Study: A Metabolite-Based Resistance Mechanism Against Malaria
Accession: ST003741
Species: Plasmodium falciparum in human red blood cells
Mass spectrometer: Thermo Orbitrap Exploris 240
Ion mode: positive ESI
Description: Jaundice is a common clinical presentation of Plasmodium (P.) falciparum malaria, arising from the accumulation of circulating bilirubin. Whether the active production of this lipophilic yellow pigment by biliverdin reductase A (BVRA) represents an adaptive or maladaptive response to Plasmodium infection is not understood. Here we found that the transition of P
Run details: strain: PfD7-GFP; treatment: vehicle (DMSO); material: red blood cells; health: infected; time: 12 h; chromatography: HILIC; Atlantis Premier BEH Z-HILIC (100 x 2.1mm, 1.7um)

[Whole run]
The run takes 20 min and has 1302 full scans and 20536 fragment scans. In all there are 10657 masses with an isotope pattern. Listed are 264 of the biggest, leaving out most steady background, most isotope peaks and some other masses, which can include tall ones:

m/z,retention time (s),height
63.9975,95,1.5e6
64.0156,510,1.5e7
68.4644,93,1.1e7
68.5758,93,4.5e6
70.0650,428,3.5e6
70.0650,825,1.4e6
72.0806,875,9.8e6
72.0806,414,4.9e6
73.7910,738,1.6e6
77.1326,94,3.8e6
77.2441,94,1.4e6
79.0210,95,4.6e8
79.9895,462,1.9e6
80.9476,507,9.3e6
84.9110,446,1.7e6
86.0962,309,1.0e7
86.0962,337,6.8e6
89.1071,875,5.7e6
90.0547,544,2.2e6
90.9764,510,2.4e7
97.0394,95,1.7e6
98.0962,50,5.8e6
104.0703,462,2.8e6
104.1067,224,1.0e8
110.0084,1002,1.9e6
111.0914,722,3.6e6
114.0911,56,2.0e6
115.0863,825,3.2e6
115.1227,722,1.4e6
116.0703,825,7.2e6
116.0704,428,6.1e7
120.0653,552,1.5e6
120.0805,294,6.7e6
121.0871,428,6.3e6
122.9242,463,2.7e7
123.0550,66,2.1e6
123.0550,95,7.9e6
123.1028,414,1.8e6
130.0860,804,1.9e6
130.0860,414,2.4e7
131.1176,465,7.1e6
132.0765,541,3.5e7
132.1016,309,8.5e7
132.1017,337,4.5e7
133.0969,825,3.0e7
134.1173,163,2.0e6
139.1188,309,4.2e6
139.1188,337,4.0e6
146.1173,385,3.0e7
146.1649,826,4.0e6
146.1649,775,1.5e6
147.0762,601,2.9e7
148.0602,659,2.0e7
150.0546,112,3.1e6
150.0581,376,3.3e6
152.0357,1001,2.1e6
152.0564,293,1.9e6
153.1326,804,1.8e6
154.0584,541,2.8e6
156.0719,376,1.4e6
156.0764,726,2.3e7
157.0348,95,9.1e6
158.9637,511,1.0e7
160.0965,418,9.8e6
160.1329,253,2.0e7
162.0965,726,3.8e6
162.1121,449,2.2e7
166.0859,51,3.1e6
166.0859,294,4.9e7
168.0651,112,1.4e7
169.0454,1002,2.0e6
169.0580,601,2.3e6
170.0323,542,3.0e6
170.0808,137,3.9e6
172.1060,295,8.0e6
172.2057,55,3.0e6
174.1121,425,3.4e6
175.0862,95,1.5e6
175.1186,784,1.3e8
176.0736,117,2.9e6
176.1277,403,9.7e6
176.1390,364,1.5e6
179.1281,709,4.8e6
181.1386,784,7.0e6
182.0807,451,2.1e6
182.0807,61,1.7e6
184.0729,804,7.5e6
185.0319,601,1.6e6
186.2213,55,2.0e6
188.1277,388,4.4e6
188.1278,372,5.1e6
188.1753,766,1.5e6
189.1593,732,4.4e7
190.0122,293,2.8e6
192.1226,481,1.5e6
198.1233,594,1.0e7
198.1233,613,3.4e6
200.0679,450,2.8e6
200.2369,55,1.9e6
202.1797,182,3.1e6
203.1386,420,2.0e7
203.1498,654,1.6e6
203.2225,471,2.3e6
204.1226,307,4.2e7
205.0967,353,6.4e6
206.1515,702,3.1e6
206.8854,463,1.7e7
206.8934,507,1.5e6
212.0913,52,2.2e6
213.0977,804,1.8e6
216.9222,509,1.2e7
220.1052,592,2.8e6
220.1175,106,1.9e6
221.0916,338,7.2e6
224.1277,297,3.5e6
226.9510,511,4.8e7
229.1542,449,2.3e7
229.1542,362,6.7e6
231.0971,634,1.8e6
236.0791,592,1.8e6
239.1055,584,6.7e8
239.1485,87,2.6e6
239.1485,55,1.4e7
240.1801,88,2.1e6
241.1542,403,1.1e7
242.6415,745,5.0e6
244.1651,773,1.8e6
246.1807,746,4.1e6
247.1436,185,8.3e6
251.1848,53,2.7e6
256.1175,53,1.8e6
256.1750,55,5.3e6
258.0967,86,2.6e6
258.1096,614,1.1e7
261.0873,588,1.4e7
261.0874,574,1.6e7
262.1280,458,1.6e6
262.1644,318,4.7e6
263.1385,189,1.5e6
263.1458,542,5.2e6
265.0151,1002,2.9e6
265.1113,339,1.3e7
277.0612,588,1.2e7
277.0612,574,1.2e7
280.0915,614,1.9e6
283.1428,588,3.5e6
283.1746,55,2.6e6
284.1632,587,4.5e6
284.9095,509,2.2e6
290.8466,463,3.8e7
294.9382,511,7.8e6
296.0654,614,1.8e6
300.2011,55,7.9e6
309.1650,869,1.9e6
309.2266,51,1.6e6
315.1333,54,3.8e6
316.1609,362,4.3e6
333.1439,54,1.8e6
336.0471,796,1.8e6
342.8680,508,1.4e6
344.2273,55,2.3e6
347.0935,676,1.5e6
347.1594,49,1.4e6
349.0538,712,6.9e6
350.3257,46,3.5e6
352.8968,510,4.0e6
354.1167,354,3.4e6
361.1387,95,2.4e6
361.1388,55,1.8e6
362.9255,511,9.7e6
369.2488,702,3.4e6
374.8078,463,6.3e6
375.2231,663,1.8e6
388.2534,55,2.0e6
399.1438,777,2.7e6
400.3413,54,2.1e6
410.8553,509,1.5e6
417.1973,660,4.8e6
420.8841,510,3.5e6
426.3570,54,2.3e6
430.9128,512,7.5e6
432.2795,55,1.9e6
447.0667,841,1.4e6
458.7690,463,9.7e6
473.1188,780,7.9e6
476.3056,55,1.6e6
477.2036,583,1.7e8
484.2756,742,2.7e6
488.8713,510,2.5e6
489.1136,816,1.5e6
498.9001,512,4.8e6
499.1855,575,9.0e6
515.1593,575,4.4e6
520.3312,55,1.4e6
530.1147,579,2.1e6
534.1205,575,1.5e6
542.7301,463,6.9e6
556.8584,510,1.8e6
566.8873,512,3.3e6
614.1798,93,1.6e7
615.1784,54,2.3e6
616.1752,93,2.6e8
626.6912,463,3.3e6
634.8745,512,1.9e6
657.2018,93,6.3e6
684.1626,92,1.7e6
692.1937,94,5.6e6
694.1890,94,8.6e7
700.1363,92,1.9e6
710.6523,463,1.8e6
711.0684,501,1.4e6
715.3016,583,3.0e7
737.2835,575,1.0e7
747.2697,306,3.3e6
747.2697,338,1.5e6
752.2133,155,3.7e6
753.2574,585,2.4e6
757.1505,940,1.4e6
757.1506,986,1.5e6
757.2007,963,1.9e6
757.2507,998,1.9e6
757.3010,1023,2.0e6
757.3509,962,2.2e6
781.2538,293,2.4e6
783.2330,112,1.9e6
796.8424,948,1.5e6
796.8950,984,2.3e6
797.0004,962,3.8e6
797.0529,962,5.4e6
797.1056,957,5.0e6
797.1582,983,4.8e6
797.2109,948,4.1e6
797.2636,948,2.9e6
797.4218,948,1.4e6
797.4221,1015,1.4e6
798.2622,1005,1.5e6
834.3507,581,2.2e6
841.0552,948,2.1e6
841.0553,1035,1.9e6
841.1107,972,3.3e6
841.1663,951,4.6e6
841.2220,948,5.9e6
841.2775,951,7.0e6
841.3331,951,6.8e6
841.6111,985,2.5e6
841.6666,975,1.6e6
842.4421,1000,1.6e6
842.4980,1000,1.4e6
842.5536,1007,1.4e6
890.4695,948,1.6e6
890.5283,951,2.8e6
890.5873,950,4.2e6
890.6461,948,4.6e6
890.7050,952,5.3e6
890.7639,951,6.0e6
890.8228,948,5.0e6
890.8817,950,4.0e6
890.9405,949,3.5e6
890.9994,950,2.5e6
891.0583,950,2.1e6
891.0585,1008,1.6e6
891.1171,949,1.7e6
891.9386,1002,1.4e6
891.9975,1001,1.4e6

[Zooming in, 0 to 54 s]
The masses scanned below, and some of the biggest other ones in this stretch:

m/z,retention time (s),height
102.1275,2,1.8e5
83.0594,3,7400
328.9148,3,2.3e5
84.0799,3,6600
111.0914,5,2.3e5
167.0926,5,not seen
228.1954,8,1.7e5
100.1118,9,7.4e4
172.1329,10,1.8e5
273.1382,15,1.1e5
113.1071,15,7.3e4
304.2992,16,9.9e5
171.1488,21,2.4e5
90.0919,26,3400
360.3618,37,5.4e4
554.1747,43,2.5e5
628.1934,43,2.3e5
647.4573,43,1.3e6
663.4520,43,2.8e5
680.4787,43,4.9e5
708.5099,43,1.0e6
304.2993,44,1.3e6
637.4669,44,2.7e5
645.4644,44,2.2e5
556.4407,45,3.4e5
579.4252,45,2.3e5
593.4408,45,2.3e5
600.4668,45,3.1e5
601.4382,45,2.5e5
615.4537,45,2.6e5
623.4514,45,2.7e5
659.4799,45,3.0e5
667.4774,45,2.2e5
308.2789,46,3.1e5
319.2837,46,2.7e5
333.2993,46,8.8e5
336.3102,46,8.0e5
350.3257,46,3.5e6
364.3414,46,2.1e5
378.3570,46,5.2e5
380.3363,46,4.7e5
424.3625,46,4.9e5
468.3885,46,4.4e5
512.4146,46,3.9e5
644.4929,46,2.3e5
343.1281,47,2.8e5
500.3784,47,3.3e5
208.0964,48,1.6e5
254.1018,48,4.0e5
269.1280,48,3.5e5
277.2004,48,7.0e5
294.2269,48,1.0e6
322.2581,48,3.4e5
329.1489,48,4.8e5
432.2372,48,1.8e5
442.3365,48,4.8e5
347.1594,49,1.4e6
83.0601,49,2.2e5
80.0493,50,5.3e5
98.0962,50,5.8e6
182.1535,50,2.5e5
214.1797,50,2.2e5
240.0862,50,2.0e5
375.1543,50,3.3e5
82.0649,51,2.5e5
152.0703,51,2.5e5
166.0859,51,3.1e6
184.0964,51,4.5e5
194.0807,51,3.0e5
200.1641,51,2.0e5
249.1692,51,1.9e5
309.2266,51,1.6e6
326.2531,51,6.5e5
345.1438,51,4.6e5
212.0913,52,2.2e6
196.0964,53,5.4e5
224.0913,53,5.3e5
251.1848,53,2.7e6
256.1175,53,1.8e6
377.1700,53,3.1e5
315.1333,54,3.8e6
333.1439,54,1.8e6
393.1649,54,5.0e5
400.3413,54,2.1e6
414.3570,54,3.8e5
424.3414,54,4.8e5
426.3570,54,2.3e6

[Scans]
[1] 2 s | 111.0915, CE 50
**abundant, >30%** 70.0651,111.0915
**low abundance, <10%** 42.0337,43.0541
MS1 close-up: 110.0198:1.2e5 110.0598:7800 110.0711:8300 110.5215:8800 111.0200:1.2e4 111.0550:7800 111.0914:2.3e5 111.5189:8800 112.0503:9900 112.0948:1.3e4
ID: The ion is C6H11N2+. Confidence 0.99.
Peak assignments:
  42.0337 = C2H4N+
  43.0541 = C3H7+
  70.0651 = C4H8N+
  111.0915 = C6H11N2+ precursor

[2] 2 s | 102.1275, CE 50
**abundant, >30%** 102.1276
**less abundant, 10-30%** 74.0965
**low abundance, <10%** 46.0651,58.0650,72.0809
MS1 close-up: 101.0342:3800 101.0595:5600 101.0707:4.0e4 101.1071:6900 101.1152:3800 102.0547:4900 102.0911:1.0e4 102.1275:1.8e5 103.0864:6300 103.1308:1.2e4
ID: Ion C6H16N+, likely [M+H]+ of C6H15N; structure open. Confidence 0.90. Class: Organonitrogen compounds.
Peak assignments:
  46.0651 = C2H8N+
  58.0650 = C3H8N+
  72.0809 = C4H10N+
  74.0965 = C4H12N+
  102.1276 = C6H16N+ precursor
Chance of each structure for C6H15N [M+H]+:
  Triethylamine, CCN(CC)CC (45%)
  something else (55%)

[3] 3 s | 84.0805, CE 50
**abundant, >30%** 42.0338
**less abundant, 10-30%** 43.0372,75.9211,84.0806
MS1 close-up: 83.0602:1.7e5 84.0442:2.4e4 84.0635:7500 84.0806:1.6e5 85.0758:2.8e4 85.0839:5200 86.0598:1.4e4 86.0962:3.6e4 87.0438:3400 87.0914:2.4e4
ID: The ion is C5H10N+. May be an in-source fragment. Confidence 1.00.
Peak assignments:
  42.0338 = C2H4N+
  84.0806 = C5H10N+ precursor

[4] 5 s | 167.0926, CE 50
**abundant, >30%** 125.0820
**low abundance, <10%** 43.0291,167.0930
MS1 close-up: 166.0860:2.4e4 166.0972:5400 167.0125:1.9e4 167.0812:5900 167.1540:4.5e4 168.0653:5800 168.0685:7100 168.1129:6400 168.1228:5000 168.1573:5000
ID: Ion C7H11N4O+, likely [M+H]+ of C7H10N4O; structure open. Confidence 0.92.
Peak assignments:
  125.0820 = C5H9N4+
  167.0930 = C7H11N4O+ precursor
Chance of each structure for C7H10N4O [M+H]+:
  CC(=O)Nc1ncc(C)c(N)n1 (in silico) (10%)
  CC(=O)Nc1nnc(C)c(C)n1 (in silico) (5%)
  something else (85%)

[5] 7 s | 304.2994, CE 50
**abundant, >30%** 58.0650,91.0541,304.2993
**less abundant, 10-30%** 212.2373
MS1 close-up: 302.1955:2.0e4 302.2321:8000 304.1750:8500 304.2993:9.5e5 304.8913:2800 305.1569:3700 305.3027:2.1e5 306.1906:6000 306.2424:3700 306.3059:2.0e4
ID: Benzododecinium, CCCCCCCCCCCC[N+](C)(C)Cc1ccccc1 or a close isomer (C21H38N, [M]+). Confidence 0.97. Class: Benzene and substituted derivatives.
Peak assignments:
  58.0650 = C3H8N+
  91.0541 = C7H7+
  212.2373 = C14H30N+
  304.2993 = C21H38N+ precursor

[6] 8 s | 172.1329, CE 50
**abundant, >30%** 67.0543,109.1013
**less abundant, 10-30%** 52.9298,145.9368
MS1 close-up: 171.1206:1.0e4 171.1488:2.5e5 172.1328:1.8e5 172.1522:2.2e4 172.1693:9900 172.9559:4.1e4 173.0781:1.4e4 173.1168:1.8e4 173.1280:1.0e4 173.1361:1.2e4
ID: The ion is C9H18NO2+. Confidence 0.99.
Peak assignments:
  67.0543 = C5H7+
  109.1013 = C8H13+

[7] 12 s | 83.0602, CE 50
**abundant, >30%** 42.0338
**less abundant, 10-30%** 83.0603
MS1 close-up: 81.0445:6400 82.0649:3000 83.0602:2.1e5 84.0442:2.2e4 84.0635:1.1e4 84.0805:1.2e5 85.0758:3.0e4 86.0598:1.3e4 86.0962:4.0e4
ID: The ion is C4H7N2+. Confidence 1.00.
Peak assignments:
  42.0338 = C2H4N+
  83.0603 = C4H7N2+ precursor

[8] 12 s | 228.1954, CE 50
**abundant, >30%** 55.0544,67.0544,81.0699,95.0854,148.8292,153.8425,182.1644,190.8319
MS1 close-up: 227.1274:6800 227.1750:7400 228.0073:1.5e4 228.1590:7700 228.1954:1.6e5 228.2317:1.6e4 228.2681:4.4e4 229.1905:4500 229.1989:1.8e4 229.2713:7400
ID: The ion is C13H26NO2+. Confidence 0.98.
Peak assignments:
  55.0544 = C4H7+
  67.0544 = C5H7+
  81.0699 = C6H9+
  95.0854 = C7H11+

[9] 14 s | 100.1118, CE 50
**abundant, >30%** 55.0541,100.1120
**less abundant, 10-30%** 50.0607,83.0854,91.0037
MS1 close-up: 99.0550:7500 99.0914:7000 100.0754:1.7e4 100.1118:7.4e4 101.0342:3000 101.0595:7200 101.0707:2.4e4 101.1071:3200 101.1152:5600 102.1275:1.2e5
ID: The ion is C6H14N+. Confidence 1.00. Class: Organonitrogen compounds.
Peak assignments:
  55.0541 = C4H7+
  83.0854 = C6H11+
  100.1120 = C6H14N+ precursor

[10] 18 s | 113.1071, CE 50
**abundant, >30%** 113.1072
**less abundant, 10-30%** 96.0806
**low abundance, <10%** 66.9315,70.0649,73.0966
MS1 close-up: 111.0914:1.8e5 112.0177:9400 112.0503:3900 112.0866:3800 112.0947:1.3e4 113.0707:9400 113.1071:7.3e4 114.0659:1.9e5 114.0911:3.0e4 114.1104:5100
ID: The ion is C6H13N2+. Confidence 1.00.
Peak assignments:
  70.0649 = C4H8N+
  96.0806 = C6H10N+
  113.1072 = C6H13N2+ precursor

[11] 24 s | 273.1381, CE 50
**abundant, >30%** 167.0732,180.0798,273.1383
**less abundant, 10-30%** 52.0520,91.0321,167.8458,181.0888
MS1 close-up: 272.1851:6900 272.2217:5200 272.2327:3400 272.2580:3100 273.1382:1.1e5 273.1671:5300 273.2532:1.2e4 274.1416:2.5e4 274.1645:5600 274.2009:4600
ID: The ion is C19H17N2+. Confidence 0.95.
Peak assignments:
  167.0732 = C12H9N+•
  180.0798 = C13H10N+
  181.0888 = C13H11N+•
  273.1383 = C19H17N2+ precursor

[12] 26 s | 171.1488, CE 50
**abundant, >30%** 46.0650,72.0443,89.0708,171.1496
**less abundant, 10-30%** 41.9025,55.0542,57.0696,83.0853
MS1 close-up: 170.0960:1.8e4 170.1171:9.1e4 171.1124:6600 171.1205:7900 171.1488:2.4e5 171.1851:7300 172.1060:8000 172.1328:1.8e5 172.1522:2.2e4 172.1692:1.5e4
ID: C9H18N2O, seen as [M+H]+; assigned to 3-Cyclohexyl-1,1-dimethylurea, CN(C)C(=O)NC1CCCCC1. Confidence 0.92. Class: Organic carbonic acids and derivatives.
Peak assignments:
  46.0650 = C2H8N+
  55.0542 = C4H7+
  57.0696 = C4H9+
  72.0443 = C3H6NO+
  83.0853 = C6H11+ (piece *C1CCCCC1)
  89.0708 = C3H9N2O+
  171.1496 = C9H19N2O+ precursor
Chance of each structure for C9H18N2O [M+H]+:
  3-Cyclohexyl-1,1-dimethylurea, CN(C)C(=O)NC1CCCCC1 (92%)
  something else (8%)

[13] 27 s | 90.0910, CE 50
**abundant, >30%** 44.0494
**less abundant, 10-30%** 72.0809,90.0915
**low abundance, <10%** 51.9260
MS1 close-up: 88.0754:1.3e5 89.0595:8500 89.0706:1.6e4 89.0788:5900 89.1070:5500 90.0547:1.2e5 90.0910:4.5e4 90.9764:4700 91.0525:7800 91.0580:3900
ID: Ion C4H12NO+, likely [M+H]+ of C4H11NO; structure open. Confidence 0.99. Class: Organonitrogen compounds.
Peak assignments:
  44.0494 = C2H6N+
  72.0809 = C4H10N+
  90.0915 = C4H12NO+ precursor
Chance of each structure for C4H11NO [M+H]+:
  2-(ethylamino)ethanol, CCNCCO (27%)
  Dimethylethanolamine, CN(C)CCO (25%)
  3-(methylamino)propan-1-ol, CNCCCO (5%)
  something else (43%)

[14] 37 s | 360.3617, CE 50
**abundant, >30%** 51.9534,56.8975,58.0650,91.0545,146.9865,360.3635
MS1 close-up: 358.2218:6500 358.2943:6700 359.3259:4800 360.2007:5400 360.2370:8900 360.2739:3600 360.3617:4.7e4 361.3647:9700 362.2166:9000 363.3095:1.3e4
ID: The ion is C25H46N+. Confidence 1.00.
Peak assignments:
  58.0650 = C3H8N+
  91.0545 = C7H7+
  360.3635 = C25H46N+ precursor

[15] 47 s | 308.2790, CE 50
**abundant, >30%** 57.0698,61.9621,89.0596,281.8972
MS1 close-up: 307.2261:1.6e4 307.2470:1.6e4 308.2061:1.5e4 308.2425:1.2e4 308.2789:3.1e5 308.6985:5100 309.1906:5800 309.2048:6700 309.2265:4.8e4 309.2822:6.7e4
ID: The ion is C16H38NO4+. This ion alone may not settle the call. Confidence 0.97.
Peak assignments:
  57.0698 = C4H9+

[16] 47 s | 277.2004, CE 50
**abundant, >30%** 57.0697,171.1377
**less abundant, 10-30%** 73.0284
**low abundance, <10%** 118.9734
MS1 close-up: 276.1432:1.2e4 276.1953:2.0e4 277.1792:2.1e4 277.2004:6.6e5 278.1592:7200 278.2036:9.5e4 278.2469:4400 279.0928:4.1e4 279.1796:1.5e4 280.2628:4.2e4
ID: Ion C14H29O5+, likely [M+H]+ of C14H28O5; structure open. Confidence 1.00. Class: Fatty Acyls.
Peak assignments:
  57.0697 = C4H9+
  73.0284 = C3H5O2+
  171.1377 = C10H19O2+
Chance of each structure for C14H28O5 [M+H]+:
  2-[2-(2-hydroxyethoxy)ethoxy]ethyl 2-propylpentanoate, CCCC(CCC)C(=O)OCCOCCOCCO (21%)
  2-[2-(2-hydroxyethoxy)ethoxy]ethyl 2-ethylhexanoate, CCCCC(CC)C(=O)OCCOCCOCCO (12%)
  something else (67%)

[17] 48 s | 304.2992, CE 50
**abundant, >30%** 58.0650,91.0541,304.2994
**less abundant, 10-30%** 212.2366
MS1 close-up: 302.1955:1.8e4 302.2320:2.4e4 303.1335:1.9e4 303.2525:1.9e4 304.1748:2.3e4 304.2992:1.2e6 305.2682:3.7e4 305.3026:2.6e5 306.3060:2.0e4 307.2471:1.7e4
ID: Benzododecinium, CCCCCCCCCCCC[N+](C)(C)Cc1ccccc1 or a close isomer (C21H38N, [M]+). Confidence 0.97. Class: Benzene and substituted derivatives.
Peak assignments:
  58.0650 = C3H8N+
  91.0541 = C7H7+
  212.2366 = C14H30N+
  304.2994 = C21H38N+ precursor

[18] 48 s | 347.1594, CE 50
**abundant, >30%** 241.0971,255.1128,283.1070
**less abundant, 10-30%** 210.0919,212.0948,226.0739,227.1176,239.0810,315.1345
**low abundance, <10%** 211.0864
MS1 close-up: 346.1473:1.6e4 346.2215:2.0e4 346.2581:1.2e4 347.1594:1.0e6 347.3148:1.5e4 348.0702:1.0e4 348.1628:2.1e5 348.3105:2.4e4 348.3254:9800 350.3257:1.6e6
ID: Ion C18H23N2O5+, likely [M+H]+ of C18H22N2O5; structure open. Confidence 0.93.
Peak assignments:
  210.0919 = C14H12NO+
  211.0864 = C13H11N2O+
  212.0948 = C13H12N2O+•
  226.0739 = C13H10N2O2+•
  227.1176 = C14H15N2O+
  241.0971 = C14H13N2O2+
  255.1128 = C15H15N2O2+
  283.1070 = C16H15N2O3+
  315.1345 = C17H19N2O4+

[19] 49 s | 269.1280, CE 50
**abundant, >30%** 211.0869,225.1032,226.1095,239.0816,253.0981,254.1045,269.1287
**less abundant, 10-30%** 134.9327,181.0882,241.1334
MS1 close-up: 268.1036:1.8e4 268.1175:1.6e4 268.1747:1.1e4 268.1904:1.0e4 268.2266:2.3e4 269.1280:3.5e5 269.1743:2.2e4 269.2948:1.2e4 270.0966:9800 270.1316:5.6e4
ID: Ion C16H17N2O2+, likely [M+H]+ of C16H16N2O2; structure open. Confidence 0.92.
Peak assignments:
  181.0882 = C13H11N+•
  211.0869 = C13H11N2O+
  226.1095 = C14H14N2O+•
  239.0816 = C14H11N2O2+
  241.1334 = C15H17N2O+
  254.1045 = C15H14N2O2+•
  269.1287 = C16H17N2O2+ precursor
Chance of each structure for C16H16N2O2 [M+H]+:
  C=C1C=C(C)c2cc3c(C)cc(O)nc3c(O)c2N1C (24%)
  CC1=C(C)CC2=C(C1)C(=O)c1nc(C)c(C)nc1C2=O (9%)
  CC1(C)C(=O)Nc2cc3c4c([nH]c3cc21)C(=O)CCC4 (in silico) (3%)
  something else (64%)

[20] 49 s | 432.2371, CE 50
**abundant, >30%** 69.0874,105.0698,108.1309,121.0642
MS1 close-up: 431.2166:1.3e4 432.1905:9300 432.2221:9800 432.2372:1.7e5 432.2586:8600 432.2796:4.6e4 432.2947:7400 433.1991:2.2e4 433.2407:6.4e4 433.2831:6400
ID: The ion is C24H34NO6+. Confidence 0.91.
Peak assignments:
  105.0698 = C8H9+
  121.0642 = C8H9O+

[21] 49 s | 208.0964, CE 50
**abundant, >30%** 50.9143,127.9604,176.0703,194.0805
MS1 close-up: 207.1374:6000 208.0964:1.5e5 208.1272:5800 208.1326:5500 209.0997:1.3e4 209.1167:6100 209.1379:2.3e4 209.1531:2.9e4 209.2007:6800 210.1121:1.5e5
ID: The ion is C11H14NO3+. Confidence 0.96.
Peak assignments:
  176.0703 = C10H10NO2+
  194.0805 = C10H12NO3+
Chance of each structure for C11H13NO3 [M+H]+:
  Cantleyine, COC(=O)c1cncc2c1CC(O)C2C (28%)
  something else (72%)

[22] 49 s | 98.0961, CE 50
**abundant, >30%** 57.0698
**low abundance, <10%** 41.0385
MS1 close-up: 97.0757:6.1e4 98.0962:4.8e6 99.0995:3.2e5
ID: The ion is C6H12N+. Confidence 0.99.
Peak assignments:
  41.0385 = C3H5+
  57.0698 = C4H9+

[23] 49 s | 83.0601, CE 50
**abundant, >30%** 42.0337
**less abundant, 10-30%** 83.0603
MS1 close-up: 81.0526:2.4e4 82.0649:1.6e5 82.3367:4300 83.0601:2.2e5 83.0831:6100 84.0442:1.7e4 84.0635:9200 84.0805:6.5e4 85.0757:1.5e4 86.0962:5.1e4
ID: The ion is C4H7N2+. Confidence 0.98.
Peak assignments:
  42.0337 = C2H4N+
  83.0603 = C4H7N2+ precursor

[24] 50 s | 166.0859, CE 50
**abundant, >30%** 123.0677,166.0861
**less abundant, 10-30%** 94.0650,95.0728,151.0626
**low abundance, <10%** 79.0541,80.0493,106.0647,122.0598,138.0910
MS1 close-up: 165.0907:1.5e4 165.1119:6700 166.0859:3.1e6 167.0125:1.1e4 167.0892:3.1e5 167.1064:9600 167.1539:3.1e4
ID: The ion is C9H12NO2+. Confidence 0.99.
Peak assignments:
  79.0541 = C6H7+
  80.0493 = C5H6N+
  94.0650 = C6H8N+
  106.0647 = C7H8N+
  122.0598 = C7H8NO+
  123.0677 = C7H9NO+•
  138.0910 = C8H12NO+
  151.0626 = C8H9NO2+•
  166.0861 = C9H12NO2+ precursor

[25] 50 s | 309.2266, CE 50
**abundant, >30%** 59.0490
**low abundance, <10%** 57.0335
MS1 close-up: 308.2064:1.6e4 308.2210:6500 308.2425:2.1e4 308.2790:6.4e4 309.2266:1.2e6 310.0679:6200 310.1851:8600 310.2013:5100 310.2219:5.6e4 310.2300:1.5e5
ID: Ion C15H33O6+, likely [M+H]+ of C15H32O6; structure open. Confidence 1.00. Class: Organooxygen compounds.
Peak assignments:
  57.0335 = C3H5O+
  59.0490 = C3H7O+
Chance of each structure for C15H32O6 [M+H]+:
  PPG (5), CC(O)COC(C)COC(C)COC(C)COC(C)CO (28%)
  CC(O)COCC(C)OC(C)COCC(C)OC(C)CO (8%)
  CC(O)COC(C)COCC(C)OCC(C)OCC(C)O (4%)
  OCCCOCCCOCCCOCCCOCCCO (3%)
  something else (57%)

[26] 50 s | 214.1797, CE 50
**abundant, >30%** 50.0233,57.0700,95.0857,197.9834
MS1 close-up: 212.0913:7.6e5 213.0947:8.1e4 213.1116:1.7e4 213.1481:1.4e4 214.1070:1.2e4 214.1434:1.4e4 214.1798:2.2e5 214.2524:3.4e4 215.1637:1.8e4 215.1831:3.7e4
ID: The ion is C12H24NO2+. Confidence 0.98.
Peak assignments:
  57.0700 = C4H9+
  95.0857 = C7H11+

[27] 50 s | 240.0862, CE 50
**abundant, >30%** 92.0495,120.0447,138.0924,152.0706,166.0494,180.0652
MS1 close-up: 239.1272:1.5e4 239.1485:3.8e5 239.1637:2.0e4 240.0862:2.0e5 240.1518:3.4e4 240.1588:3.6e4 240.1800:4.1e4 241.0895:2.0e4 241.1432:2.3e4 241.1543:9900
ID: The ion is C11H14NO5+. Confidence 1.00.
Peak assignments:
  92.0495 = C6H6N+
  120.0447 = C7H6NO+
  152.0706 = C8H10NO2+
  166.0494 = C8H8NO3+
  180.0652 = C9H10NO3+

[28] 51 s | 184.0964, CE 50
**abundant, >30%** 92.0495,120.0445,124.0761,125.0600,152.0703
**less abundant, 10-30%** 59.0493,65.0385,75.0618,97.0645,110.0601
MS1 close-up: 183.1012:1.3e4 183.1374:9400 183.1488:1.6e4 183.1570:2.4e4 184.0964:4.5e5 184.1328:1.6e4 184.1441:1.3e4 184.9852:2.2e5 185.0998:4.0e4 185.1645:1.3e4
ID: Ion C9H14NO3+, likely [M+H]+ of C9H13NO3; structure open. Confidence 0.95.
Peak assignments:
  59.0493 = C3H7O+
  65.0385 = C5H5+
  92.0495 = C6H6N+
  97.0645 = C6H9O+
  110.0601 = C6H8NO+
  120.0445 = C7H6NO+
  124.0761 = C7H10NO+
  125.0600 = C7H9O2+
  152.0703 = C8H10NO2+

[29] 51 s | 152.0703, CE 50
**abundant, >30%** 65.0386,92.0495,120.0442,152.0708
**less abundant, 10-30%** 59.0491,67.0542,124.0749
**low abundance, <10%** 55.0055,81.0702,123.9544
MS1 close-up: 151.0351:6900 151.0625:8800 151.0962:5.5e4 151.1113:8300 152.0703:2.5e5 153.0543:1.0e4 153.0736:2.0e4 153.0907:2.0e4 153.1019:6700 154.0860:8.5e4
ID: Comes out with scan 28, whose fragments include this mass, so it may be a piece broken off in the ion source. Going by this scan only: The ion is C8H10NO2+. Confidence 1.00.
Peak assignments:
  59.0491 = C3H7O+
  65.0386 = C5H5+
  67.0542 = C5H7+
  81.0702 = C6H9+
  92.0495 = C6H6N+
  120.0442 = C7H6NO+
  124.0749 = C7H10NO+
  152.0708 = C8H10NO2+ precursor

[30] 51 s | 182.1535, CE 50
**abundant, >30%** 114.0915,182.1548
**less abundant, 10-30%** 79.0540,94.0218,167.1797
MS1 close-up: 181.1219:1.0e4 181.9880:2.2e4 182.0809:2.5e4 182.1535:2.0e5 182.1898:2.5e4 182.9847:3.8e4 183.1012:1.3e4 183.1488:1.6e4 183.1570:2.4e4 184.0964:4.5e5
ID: Ion C11H20NO+, likely [M+H]+ of C11H19NO; structure open. Confidence 0.90.
Peak assignments:
  79.0540 = C6H7+
  114.0915 = C6H12NO+
  182.1548 = C11H20NO+ precursor

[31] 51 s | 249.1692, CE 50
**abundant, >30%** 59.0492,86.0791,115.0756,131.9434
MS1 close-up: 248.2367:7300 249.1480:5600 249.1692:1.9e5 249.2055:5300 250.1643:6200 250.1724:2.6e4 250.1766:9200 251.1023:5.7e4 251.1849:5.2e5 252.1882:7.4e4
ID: The ion is C12H25O5+. Confidence 0.97.
Peak assignments:
  59.0492 = C3H7O+
  115.0756 = C6H11O2+

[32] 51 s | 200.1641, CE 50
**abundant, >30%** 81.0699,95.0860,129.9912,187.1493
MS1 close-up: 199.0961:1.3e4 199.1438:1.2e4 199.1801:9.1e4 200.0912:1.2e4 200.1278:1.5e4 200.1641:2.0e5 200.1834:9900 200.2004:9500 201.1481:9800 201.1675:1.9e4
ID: The ion is C11H22NO2+. Confidence 1.00.
Peak assignments:
  81.0699 = C6H9+
  95.0860 = C7H11+

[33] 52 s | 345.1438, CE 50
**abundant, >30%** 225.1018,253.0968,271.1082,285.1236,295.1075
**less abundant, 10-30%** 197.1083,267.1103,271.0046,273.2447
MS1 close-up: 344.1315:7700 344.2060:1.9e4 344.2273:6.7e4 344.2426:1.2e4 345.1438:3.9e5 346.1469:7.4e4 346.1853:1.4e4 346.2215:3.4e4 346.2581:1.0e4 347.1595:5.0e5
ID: Ion C18H21N2O5+, likely [M+H]+ of C18H20N2O5; structure open. Confidence 0.96.
Peak assignments:
  225.1018 = C14H13N2O+
  253.0968 = C15H13N2O2+
  267.1103 = C13H17NO5+•
  271.1082 = C15H15N2O3+
  285.1236 = C16H17N2O3+
  295.1075 = C17H15N2O3+

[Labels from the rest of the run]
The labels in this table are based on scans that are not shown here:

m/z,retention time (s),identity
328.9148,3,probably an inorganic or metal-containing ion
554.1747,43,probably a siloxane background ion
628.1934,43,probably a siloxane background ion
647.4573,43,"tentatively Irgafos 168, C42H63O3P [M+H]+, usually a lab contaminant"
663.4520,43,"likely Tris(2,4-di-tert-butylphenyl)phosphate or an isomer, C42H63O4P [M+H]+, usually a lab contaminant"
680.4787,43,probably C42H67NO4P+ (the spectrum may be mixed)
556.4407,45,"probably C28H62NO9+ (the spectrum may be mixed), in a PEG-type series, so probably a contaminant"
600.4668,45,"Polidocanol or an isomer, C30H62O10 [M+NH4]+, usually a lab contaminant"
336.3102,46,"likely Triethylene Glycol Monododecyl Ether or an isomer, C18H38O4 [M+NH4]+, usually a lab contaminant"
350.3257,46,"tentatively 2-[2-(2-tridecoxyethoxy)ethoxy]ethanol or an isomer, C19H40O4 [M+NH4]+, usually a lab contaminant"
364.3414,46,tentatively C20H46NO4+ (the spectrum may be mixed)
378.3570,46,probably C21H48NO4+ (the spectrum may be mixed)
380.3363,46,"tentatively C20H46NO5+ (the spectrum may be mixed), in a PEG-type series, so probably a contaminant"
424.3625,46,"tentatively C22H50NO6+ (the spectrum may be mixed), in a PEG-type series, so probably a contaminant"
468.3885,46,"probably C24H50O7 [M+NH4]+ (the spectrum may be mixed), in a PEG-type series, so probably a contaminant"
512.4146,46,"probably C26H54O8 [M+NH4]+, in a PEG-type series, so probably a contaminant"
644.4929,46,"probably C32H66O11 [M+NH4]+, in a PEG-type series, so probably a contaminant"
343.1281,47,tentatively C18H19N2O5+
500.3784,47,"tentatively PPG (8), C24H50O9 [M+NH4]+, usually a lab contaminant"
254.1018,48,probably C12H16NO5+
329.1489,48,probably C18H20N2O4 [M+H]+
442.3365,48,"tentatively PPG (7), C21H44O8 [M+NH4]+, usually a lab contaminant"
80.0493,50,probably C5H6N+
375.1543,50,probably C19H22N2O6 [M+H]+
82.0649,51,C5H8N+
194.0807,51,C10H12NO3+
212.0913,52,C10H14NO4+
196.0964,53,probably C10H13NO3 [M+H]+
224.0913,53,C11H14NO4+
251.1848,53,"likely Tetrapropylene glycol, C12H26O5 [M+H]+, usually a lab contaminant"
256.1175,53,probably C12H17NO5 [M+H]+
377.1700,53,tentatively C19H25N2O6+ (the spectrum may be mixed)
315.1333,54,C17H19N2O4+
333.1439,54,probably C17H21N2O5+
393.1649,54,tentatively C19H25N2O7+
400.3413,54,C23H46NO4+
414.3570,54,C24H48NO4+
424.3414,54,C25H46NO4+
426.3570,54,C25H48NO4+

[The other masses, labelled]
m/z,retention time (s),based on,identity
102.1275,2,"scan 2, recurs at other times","probably C6H15N [M+H]+ (perhaps background, or a peak's tail)"
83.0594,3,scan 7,C4H7N2+
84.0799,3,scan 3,C5H10N+
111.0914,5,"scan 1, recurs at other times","C6H11N2+ (perhaps background, or a peak's tail)"
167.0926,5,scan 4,"probably C7H10N4O [M+H]+ (not in the survey scan, so doubtful)"
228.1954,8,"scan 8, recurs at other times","C13H26NO2+ (perhaps background, or a peak's tail)"
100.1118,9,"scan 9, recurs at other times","C6H14N+ (perhaps background, or a peak's tail)"
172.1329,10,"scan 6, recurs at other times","C9H18NO2+ (perhaps background, or a peak's tail)"
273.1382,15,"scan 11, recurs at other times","C19H17N2+ (perhaps background, or a peak's tail)"
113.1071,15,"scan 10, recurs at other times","C6H13N2+ (perhaps background, or a peak's tail)"
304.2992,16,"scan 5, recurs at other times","Benzododecinium or an isomer, C21H38N [M]+, usually a lab contaminant (perhaps background, or a peak's tail)"
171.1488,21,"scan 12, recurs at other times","3-Cyclohexyl-1,1-dimethylurea, C9H18N2O [M+H]+ (perhaps background, or a peak's tail)"
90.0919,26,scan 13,probably C4H11NO [M+H]+
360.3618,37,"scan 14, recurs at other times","C25H46N+ (perhaps background, or a peak's tail)"
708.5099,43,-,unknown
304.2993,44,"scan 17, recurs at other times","Benzododecinium or an isomer, C21H38N [M]+, usually a lab contaminant (perhaps background, or a peak's tail)"
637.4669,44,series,"probably a PEG-type polymer or detergent, in a series with steps of C2H4O"
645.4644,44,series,"probably a PEG-type polymer or detergent, in a series with steps of C2H4O"
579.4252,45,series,"probably a PEG-type polymer or detergent, in a series with steps of C2H4O"
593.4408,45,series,"probably a PEG-type polymer or detergent, in a series with steps of C2H4O"
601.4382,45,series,"probably a PEG-type polymer or detergent, in a series with steps of C2H4O"
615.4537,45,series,"probably a PEG-type polymer or detergent, in a series with steps of C2H4O"
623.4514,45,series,"probably a PEG-type polymer or detergent, in a series with steps of C2H4O"
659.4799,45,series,"probably a PEG-type polymer or detergent, in a series with steps of C2H4O"
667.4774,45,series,"probably a PEG-type polymer or detergent, in a series with steps of C2H4O"
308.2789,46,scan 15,probably C16H38NO4+
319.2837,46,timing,"probably [M+H]+ of the molecule that gives 336.3102 (likely Triethylene Glycol Monododecyl Ether or an isomer), usually a lab contaminant"
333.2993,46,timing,"probably [M+H]+ of the molecule that gives 350.3257 (tentatively 2-[2-(2-tridecoxyethoxy)ethoxy]ethanol or an isomer), usually a lab contaminant"
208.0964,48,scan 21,C11H14NO3+
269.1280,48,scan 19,probably C16H16N2O2 [M+H]+
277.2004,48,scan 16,probably C14H28O5 [M+H]+
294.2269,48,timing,probably [M+NH4]+ of the molecule that gives 277.2004 (C14H28O5)
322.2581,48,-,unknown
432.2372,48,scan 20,C24H34NO6+
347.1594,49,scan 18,probably C18H22N2O5 [M+H]+
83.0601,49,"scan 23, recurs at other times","C4H7N2+ (perhaps background, or a peak's tail)"
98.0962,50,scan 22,C6H12N+
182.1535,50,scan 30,probably C11H19NO [M+H]+
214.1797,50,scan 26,C12H24NO2+
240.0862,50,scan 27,C11H14NO5+
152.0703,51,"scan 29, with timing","C8H10NO2+, probably an in-source fragment of the molecule that gives 184.0964 (C9H13NO3)"
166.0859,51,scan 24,C9H12NO2+
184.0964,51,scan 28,probably C9H13NO3 [M+H]+
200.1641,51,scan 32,C11H22NO2+
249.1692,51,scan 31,C12H25O5+
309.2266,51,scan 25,probably C15H32O6 [M+H]+
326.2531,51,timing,probably [M+NH4]+ of the molecule that gives 309.2266 (C15H32O6)
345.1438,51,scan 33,probably C18H20N2O5 [M+H]+

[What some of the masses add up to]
- At 46 s, 2 masses probably come from one molecule, likely Triethylene Glycol Monododecyl Ether or an isomer (C18H38O4), usually a lab contaminant: 336.3102 [M+NH4]+ and 319.2837 [M+H]+.
- At 46 s, 2 masses probably come from one molecule, tentatively 2-[2-(2-tridecoxyethoxy)ethoxy]ethanol or an isomer (C19H40O4), usually a lab contaminant: 350.3257 [M+NH4]+ and 333.2993 [M+H]+.
- At 48 s, 2 masses probably come from one molecule, C14H28O5: 277.2004 [M+H]+ and 294.2269 [M+NH4]+.
- At 51 s, 2 masses probably come from one molecule, C15H32O6: 309.2266 [M+H]+ and 326.2531 [M+NH4]+.
- At 51 s, 2 masses probably come from one molecule, C9H13NO3: 184.0964 [M+H]+ and 152.0703 fragment.